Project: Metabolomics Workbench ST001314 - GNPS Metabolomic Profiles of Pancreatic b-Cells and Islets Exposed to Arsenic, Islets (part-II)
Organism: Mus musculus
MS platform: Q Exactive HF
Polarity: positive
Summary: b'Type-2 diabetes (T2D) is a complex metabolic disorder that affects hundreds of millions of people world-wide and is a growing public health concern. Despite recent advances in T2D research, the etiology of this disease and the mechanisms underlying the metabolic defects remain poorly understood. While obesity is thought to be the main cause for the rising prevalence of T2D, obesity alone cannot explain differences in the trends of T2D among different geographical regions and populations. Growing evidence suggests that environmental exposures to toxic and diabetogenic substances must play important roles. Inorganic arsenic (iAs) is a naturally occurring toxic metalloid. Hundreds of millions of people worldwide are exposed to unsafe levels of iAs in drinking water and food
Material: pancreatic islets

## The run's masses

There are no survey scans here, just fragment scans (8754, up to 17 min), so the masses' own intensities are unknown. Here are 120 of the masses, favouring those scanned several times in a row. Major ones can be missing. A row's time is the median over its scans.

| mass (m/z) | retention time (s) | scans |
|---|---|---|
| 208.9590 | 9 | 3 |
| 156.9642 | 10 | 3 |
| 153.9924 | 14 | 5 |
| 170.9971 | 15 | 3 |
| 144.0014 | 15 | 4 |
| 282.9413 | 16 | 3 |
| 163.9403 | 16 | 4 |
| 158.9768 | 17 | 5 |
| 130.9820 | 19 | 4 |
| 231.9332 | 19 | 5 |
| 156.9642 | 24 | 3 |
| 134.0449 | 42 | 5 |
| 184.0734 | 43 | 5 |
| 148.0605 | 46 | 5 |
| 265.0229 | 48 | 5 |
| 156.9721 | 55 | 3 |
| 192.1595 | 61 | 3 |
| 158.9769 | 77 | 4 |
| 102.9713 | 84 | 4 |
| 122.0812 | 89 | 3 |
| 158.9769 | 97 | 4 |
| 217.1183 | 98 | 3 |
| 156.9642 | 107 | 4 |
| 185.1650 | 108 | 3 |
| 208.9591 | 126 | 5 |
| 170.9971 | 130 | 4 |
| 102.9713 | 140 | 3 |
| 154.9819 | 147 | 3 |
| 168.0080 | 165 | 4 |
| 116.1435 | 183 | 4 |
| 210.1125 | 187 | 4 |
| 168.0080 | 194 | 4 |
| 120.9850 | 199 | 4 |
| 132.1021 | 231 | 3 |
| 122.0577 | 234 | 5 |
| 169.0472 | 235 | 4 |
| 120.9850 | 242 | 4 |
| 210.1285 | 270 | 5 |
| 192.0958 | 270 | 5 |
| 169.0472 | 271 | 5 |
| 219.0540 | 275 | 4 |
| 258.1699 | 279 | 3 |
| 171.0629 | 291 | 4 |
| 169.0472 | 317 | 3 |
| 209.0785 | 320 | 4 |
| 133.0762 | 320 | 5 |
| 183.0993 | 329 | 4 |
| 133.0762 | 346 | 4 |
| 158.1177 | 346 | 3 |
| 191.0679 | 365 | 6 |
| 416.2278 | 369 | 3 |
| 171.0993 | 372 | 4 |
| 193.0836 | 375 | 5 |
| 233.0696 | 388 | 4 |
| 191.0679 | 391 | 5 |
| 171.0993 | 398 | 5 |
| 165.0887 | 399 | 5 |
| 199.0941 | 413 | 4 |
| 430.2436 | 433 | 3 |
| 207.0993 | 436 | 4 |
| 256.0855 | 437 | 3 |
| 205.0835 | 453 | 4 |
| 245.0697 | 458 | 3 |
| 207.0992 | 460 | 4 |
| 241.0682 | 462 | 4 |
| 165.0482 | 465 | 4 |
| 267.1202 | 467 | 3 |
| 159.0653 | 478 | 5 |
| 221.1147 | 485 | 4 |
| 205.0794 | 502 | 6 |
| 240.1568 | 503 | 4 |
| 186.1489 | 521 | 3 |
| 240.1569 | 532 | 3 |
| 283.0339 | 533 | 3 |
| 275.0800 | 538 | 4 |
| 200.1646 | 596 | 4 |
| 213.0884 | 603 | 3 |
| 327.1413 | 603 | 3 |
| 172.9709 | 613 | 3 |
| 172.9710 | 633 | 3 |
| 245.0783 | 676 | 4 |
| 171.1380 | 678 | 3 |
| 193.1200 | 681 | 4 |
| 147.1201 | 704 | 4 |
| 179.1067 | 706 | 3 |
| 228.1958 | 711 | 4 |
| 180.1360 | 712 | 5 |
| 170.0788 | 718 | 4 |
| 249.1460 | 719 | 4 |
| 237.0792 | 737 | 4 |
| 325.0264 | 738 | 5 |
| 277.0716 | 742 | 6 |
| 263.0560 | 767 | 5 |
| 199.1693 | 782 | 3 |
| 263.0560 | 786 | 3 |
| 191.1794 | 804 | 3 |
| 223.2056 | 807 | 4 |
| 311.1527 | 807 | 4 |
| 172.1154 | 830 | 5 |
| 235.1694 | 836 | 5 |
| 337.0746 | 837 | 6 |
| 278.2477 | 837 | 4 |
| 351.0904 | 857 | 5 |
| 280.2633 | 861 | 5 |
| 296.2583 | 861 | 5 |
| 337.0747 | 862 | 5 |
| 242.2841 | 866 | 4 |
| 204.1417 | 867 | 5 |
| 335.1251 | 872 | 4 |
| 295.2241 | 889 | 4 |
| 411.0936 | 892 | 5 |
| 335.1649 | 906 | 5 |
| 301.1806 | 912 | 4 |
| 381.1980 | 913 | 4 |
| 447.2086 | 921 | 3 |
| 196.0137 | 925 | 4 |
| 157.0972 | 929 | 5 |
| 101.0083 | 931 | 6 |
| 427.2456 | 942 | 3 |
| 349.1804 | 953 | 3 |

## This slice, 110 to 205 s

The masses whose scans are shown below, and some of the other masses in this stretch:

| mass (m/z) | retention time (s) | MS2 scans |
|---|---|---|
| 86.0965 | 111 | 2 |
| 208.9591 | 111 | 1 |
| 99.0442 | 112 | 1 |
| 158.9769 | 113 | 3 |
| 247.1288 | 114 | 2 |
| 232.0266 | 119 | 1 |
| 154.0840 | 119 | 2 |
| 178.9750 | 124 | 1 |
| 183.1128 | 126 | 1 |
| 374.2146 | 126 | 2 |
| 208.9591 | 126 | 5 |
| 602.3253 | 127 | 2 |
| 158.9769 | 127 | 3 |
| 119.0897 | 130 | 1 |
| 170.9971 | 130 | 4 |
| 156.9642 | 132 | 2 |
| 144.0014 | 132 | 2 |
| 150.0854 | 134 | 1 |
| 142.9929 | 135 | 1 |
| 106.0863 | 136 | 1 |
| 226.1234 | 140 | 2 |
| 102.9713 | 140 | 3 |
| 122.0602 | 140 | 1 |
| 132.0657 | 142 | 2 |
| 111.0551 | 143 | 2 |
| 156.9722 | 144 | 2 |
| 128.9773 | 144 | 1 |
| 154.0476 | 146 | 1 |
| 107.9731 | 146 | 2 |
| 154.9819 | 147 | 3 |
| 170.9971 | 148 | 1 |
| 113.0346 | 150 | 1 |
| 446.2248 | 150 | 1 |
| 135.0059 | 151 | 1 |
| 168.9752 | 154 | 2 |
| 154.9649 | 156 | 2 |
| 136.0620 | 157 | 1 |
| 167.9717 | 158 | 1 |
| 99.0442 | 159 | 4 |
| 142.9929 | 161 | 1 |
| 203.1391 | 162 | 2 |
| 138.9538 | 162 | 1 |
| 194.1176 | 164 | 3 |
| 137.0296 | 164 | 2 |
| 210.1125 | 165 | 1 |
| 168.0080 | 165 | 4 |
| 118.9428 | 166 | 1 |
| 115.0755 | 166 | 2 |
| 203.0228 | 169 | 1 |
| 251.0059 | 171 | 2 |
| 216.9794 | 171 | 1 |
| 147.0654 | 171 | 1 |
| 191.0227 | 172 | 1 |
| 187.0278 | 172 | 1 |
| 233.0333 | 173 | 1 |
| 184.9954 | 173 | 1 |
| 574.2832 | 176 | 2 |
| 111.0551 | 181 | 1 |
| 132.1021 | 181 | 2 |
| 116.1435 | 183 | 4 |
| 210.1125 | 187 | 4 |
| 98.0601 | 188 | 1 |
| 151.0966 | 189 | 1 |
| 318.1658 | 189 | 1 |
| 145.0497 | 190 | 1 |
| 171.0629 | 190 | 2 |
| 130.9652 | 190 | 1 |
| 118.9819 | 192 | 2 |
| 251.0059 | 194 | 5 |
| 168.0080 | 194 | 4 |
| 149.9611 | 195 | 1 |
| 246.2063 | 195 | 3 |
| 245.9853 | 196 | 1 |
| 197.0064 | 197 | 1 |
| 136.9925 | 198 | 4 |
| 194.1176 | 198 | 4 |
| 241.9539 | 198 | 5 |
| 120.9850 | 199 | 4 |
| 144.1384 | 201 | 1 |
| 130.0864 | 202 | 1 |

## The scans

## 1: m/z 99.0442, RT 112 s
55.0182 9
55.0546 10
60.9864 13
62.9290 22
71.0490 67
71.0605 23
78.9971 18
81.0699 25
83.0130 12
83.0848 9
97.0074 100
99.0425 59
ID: Best ion formula, uncertain: C5H7O2+.

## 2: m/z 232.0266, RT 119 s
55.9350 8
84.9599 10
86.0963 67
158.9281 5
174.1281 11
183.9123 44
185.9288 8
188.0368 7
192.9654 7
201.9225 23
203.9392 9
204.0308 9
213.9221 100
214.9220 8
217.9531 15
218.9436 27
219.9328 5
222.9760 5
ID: Likely inorganic or metal-containing ion. Confidence 0.80.

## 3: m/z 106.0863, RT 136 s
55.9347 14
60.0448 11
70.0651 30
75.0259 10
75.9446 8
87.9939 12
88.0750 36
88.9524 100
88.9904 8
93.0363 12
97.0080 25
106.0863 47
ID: The ion is C4H12NO2+. Much of the strong signal is not assigned to this ion.

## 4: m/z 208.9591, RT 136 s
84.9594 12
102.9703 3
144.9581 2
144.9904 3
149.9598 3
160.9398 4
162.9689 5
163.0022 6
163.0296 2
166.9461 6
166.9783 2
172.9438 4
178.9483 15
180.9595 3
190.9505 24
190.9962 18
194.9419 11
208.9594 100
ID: Likely inorganic or metal-containing ion. Confidence 0.80.

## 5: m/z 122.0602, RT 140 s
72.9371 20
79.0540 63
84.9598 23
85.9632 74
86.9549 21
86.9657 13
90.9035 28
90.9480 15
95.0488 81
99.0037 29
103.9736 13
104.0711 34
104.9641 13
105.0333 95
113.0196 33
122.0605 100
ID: The ion is C7H8NO+.

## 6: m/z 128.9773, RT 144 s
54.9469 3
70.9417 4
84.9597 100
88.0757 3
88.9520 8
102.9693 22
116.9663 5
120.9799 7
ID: Likely inorganic or metal-containing ion. Confidence 0.80.

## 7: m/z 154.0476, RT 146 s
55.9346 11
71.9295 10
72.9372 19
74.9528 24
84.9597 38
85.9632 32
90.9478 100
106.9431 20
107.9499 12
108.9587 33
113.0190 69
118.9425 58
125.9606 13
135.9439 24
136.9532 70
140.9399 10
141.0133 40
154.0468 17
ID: Likely inorganic or metal-containing ion. Confidence 0.80.

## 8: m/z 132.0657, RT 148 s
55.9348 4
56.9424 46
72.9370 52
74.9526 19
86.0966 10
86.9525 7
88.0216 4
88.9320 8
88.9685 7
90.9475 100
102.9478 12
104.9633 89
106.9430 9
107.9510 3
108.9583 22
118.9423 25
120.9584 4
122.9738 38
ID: Likely inorganic or metal-containing ion. Confidence 0.80.

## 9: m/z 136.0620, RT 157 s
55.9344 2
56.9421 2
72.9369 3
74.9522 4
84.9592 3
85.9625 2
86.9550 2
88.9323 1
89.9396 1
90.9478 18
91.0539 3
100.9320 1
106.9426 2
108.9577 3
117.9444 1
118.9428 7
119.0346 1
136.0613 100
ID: Likely inorganic or metal-containing ion. Confidence 0.80.

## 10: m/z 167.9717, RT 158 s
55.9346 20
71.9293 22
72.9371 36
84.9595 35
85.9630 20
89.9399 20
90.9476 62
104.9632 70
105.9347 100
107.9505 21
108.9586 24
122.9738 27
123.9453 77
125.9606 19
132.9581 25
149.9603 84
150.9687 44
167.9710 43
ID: Likely inorganic or metal-containing ion. Confidence 0.80.

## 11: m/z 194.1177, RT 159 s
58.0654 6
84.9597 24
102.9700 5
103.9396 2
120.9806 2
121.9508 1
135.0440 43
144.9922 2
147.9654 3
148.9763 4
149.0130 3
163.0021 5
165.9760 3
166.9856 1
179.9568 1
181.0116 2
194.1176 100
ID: Best ion formula, uncertain: C11H16NO2+. The call may need more than this one scan. Confidence 0.84.
Possible structures for C11H16NO2 [M]+ (probability):
(4-carboxyphenyl)methyl-trimethylazanium, C[N+](C)(C)Cc1ccc(C(=O)O)cc1, p=38%
(3-carboxyphenyl)methyl-trimethylazanium, C[N+](C)(C)Cc1cccc(C(=O)O)c1, p=3%
not listed, p=59%
Peaks:
m/z 194.1176 C11H16NO2+ (precursor)
m/z 135.0440 C8H7O2+ (C3H9N lost)
m/z 58.0654 C3H8N+

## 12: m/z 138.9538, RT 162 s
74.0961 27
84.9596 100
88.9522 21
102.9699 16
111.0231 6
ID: Likely inorganic or metal-containing ion. Confidence 0.80.

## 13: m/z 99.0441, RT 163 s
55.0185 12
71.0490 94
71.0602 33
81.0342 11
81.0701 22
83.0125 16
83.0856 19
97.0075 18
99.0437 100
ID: Best ion formula, uncertain: C5H7O2+. Confidence 0.53.
Peaks:
m/z 99.0437 C5H7O2+ (precursor)
m/z 83.0125 C4H3O2+ (CH4 lost)
m/z 81.0342 C5H5O+ (H2O lost)
m/z 71.0490 C4H7O+ (CO lost)
m/z 55.0185 C3H3O+ (C2H4O lost)

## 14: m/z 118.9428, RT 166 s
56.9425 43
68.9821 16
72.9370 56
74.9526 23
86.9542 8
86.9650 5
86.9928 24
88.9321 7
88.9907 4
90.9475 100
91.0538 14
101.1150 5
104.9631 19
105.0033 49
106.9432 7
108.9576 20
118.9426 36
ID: Likely inorganic or metal-containing ion. Confidence 0.80.

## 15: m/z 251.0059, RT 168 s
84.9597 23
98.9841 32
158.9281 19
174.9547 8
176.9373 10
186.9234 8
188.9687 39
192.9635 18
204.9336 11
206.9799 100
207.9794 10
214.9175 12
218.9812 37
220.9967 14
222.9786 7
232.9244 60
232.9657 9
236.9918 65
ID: Likely inorganic or metal-containing ion. Confidence 0.80.

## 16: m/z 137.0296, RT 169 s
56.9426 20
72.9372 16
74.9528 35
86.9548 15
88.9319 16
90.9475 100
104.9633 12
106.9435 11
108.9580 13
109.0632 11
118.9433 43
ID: Likely inorganic or metal-containing ion. Confidence 0.80.

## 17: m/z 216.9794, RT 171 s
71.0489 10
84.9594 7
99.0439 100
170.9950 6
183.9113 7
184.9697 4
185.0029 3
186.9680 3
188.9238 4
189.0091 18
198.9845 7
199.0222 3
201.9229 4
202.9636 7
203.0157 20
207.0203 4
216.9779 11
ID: Not annotated.

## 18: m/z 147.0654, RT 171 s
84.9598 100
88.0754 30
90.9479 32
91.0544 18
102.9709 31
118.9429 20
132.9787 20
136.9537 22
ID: No confident match or formula.

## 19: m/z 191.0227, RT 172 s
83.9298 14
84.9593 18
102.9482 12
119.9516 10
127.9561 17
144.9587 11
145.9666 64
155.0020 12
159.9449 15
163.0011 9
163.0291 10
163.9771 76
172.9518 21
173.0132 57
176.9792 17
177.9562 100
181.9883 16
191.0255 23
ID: Likely inorganic or metal-containing ion. Confidence 0.80.

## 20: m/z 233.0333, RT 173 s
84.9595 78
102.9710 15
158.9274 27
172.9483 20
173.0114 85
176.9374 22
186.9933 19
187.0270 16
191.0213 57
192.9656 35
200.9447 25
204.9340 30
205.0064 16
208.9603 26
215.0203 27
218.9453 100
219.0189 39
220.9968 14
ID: Likely inorganic or metal-containing ion. Confidence 0.80.

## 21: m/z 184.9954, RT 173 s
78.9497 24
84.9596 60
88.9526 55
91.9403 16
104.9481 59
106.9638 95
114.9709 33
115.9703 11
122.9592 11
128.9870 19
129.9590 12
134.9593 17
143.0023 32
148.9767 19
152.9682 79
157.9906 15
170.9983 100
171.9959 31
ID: Likely inorganic or metal-containing ion. Confidence 0.80.

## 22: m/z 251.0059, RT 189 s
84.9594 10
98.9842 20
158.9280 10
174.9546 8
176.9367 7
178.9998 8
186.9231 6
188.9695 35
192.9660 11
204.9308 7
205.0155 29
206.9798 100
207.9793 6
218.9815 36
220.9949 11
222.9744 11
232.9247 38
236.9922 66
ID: Likely inorganic or metal-containing ion. Confidence 0.80.

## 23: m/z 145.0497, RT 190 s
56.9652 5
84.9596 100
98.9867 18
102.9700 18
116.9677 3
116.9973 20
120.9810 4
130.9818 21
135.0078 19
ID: Best ion formula, uncertain: C6H9O4+. Much of the strong signal is not assigned to this ion.

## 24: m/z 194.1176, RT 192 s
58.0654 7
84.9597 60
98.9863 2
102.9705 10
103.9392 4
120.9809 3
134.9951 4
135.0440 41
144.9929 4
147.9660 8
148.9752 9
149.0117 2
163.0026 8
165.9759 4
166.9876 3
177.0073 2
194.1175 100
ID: The ion is C11H16NO2+. This scan alone may not settle the call.

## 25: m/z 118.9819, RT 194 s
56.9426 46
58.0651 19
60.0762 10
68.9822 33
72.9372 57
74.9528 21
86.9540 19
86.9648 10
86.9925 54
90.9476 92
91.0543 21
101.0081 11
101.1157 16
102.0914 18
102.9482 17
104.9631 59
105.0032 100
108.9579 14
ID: Likely inorganic or metal-containing ion. This scan alone may not settle the call. Confidence 0.78.

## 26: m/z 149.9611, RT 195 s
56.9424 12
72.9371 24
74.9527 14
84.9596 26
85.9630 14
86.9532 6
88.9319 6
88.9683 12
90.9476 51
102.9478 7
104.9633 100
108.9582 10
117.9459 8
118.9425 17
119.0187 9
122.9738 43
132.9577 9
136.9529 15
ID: Likely inorganic or metal-containing ion. Confidence 0.80.

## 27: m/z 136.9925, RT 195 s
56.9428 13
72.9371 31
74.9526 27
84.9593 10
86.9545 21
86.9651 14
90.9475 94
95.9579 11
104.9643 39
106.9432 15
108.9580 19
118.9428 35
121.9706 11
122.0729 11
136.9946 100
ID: Likely inorganic or metal-containing ion. Confidence 0.80.

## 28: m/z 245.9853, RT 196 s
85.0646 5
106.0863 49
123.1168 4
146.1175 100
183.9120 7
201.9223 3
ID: Likely inorganic or metal-containing ion. This scan alone may not settle the call. Confidence 0.78.

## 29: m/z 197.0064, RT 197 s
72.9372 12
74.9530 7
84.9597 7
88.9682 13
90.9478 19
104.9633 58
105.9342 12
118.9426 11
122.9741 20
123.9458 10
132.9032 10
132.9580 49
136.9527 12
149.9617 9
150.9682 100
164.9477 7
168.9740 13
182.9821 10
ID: Likely inorganic or metal-containing ion. Confidence 0.80.

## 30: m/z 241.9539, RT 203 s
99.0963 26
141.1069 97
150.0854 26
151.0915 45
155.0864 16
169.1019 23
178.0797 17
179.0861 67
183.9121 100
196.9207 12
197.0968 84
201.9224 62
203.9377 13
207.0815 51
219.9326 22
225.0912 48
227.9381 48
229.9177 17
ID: Likely inorganic or metal-containing ion. This scan alone may not settle the call. Confidence 0.78.

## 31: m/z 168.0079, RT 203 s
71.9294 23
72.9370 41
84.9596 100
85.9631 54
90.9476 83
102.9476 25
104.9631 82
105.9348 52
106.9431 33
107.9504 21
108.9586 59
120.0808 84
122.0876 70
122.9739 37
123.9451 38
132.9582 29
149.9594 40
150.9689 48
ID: Likely inorganic or metal-containing ion. Confidence 0.80.

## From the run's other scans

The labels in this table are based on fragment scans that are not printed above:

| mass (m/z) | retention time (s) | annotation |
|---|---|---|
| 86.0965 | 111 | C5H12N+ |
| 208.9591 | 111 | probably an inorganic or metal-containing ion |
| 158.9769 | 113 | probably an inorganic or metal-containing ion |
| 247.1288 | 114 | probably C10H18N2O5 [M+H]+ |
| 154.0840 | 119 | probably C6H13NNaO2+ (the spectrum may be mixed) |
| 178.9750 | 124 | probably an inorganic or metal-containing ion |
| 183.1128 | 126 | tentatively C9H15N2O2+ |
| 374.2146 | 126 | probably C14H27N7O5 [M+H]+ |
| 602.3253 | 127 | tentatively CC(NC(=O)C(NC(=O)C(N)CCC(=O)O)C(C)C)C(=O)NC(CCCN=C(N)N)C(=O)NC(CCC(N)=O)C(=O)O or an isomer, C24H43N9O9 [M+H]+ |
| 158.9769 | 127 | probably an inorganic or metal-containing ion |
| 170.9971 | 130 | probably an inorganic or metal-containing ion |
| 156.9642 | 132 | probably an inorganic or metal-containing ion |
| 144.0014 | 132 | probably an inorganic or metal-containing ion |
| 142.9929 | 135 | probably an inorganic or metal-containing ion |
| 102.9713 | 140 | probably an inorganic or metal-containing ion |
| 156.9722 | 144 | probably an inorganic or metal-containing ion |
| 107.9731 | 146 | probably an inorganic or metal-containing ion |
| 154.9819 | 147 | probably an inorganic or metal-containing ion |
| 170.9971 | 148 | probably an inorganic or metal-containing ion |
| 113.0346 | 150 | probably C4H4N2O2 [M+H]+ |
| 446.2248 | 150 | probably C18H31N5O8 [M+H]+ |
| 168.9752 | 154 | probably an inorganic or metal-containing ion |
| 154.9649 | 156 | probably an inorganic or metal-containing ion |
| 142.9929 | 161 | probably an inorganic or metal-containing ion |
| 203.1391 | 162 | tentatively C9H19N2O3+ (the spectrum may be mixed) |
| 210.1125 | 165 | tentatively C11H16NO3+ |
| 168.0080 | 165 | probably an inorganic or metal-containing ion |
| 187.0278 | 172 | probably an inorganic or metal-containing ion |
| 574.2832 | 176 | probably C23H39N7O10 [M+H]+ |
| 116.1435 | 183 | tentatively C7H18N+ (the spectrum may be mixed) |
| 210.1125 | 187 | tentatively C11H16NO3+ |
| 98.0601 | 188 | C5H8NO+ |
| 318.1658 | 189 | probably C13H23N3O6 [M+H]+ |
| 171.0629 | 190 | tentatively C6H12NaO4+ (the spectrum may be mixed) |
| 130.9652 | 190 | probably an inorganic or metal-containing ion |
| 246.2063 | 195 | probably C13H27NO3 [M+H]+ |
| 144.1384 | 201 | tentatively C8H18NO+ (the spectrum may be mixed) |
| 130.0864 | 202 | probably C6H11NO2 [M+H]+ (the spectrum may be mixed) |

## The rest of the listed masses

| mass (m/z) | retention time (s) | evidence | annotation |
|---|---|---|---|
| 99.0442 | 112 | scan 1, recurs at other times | tentatively C5H7O2+ (perhaps background, or a peak's tail) |
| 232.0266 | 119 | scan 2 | probably an inorganic or metal-containing ion |
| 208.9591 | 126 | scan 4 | probably an inorganic or metal-containing ion |
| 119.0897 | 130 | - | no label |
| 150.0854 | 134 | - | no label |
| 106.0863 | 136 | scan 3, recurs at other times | probably C4H12NO2+ (the spectrum may be mixed) (perhaps background, or a peak's tail) |
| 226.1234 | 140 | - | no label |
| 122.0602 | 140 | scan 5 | probably C7H8NO+ |
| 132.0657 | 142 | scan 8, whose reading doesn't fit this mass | no label |
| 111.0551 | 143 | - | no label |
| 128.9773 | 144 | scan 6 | probably an inorganic or metal-containing ion |
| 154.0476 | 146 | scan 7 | probably an inorganic or metal-containing ion |
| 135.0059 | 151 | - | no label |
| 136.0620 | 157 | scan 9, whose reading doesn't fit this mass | no label |
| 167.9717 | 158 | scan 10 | probably an inorganic or metal-containing ion |
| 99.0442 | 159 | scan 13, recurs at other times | tentatively C5H7O2+ (perhaps background, or a peak's tail) |
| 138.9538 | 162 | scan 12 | probably an inorganic or metal-containing ion |
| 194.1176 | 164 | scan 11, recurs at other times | tentatively C11H16NO2+ (perhaps background, or a peak's tail) |
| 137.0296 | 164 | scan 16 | probably an inorganic or metal-containing ion |
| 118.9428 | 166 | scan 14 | probably an inorganic or metal-containing ion |
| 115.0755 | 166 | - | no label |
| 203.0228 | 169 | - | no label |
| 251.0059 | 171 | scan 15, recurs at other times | probably an inorganic or metal-containing ion (perhaps background, or a peak's tail) |
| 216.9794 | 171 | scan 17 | no label |
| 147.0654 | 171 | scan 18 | no label |
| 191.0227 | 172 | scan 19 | probably an inorganic or metal-containing ion |
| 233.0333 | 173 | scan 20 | probably an inorganic or metal-containing ion |
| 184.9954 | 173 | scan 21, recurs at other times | probably an inorganic or metal-containing ion (perhaps background, or a peak's tail) |
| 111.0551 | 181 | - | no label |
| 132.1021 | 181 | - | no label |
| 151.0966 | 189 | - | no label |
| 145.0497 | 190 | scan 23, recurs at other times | tentatively C6H9O4+ (the spectrum may be mixed) (perhaps background, or a peak's tail) |
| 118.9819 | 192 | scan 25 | probably an inorganic or metal-containing ion |
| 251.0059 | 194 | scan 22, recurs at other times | probably an inorganic or metal-containing ion (perhaps background, or a peak's tail) |
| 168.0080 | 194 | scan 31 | probably an inorganic or metal-containing ion |
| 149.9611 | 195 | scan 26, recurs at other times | probably an inorganic or metal-containing ion (perhaps background, or a peak's tail) |
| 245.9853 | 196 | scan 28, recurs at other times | probably an inorganic or metal-containing ion (perhaps background, or a peak's tail) |
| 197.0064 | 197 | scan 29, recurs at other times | probably an inorganic or metal-containing ion (perhaps background, or a peak's tail) |
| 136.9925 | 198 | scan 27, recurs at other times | probably an inorganic or metal-containing ion (perhaps background, or a peak's tail) |
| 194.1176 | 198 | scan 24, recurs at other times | probably C11H16NO2+ (perhaps background, or a peak's tail) |
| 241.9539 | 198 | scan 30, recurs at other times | probably an inorganic or metal-containing ion (perhaps background, or a peak's tail) |
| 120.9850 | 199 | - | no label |